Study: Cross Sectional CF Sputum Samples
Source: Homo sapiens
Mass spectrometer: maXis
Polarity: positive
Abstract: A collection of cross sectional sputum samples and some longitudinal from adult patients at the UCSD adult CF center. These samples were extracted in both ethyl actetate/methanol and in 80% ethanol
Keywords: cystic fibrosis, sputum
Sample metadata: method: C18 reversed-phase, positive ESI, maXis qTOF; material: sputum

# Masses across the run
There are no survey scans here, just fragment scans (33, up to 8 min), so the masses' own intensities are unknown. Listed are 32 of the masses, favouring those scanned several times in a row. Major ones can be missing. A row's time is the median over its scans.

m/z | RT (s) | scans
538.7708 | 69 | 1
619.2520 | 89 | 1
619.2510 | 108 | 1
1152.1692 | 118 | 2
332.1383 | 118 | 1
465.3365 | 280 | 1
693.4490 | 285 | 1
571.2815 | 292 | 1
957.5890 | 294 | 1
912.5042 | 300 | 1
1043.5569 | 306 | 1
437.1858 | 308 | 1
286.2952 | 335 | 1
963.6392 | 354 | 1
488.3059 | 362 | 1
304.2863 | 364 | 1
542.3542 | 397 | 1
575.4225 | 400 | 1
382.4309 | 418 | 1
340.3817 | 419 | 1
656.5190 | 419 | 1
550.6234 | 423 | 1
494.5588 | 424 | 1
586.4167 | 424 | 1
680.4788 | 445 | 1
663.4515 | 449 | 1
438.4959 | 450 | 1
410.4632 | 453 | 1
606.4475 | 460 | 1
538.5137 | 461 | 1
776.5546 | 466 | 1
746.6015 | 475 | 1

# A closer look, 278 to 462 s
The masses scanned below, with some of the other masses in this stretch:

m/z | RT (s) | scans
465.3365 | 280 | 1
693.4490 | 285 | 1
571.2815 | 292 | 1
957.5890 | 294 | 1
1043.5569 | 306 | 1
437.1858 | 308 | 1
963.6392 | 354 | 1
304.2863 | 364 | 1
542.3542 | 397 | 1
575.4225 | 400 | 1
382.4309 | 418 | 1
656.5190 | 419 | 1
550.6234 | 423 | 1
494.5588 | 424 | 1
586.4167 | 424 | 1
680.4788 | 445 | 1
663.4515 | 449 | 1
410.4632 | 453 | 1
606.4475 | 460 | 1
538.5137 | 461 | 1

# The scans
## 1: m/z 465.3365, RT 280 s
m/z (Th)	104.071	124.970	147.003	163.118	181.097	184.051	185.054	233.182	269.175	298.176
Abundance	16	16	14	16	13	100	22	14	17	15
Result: Low-mass fragments fit 104.071 C4H10NO2+.

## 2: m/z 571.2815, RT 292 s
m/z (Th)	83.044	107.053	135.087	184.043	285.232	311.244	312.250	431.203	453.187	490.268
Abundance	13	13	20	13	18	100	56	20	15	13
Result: Unknown.

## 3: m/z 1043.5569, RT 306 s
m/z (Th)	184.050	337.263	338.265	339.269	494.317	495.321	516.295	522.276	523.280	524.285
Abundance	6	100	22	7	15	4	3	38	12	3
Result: A weak lead: LPS 18:2, C24H44NO9P, [2M+H]+. This ion alone may not settle the call.

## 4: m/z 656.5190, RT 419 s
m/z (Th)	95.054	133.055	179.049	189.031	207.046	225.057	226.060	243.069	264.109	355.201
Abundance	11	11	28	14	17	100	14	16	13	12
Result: No annotation.

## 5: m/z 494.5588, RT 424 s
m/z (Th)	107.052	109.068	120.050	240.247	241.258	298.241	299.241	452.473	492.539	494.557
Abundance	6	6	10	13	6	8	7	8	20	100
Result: Not annotated.

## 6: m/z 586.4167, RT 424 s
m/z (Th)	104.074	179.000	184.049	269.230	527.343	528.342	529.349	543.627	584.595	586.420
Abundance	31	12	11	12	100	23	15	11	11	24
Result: Mass differences fit C3H9N to 527.343.

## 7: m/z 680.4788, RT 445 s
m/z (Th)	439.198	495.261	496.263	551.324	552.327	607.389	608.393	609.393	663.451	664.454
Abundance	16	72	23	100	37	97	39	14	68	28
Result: Best ion formula, uncertain: C42H67NO4P+.

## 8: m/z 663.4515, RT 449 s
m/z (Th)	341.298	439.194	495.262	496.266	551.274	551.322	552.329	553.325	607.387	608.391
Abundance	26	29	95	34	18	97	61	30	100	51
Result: [M+H]+ of C42H63O4P; a weak lead is Tris(2,4-di-tert-butylphenyl)phosphate, CC(C)(C)c1ccc(OP(=O)(Oc2ccc(C(C)(C)C)cc2C(C)(C)C)Oc2ccc(C(C)(C)C)cc2C(C)(C)C)c(C(C)(C)C)c1 or something close to it. Much of the strong signal is not assigned to this ion.

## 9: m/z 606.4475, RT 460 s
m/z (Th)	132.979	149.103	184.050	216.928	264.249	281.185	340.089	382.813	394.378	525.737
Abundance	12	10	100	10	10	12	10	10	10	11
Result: Best ion formula, uncertain: C32H65NO7P+. Class: Glycerophospholipids.

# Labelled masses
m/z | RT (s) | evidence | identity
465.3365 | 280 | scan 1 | unknown
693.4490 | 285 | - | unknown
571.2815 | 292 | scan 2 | unknown
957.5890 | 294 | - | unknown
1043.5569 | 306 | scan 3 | tentatively LPS 18:2, C24H44NO9P [2M+H]+
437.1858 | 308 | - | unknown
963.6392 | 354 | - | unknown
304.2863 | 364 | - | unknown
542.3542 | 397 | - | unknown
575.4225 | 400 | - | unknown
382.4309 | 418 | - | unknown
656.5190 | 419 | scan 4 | unknown
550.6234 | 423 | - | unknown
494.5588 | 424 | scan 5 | unknown
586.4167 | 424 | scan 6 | unknown
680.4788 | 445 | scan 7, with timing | probably [M+NH4]+ of the molecule that gives 663.4515 (tentatively Tris(2,4-di-tert-butylphenyl)phosphate or an isomer), usually a lab contaminant
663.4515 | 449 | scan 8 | tentatively Tris(2,4-di-tert-butylphenyl)phosphate or an isomer, C42H63O4P [M+H]+ (the spectrum may be mixed), usually a lab contaminant
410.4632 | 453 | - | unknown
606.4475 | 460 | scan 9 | tentatively C32H65NO7P+
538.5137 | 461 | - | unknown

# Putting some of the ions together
- At 449 s, 2 masses probably come from one molecule, tentatively Tris(2,4-di-tert-butylphenyl)phosphate or an isomer (C42H63O4P), usually a lab contaminant: 663.4515 [M+H]+ and 680.4788 [M+NH4]+.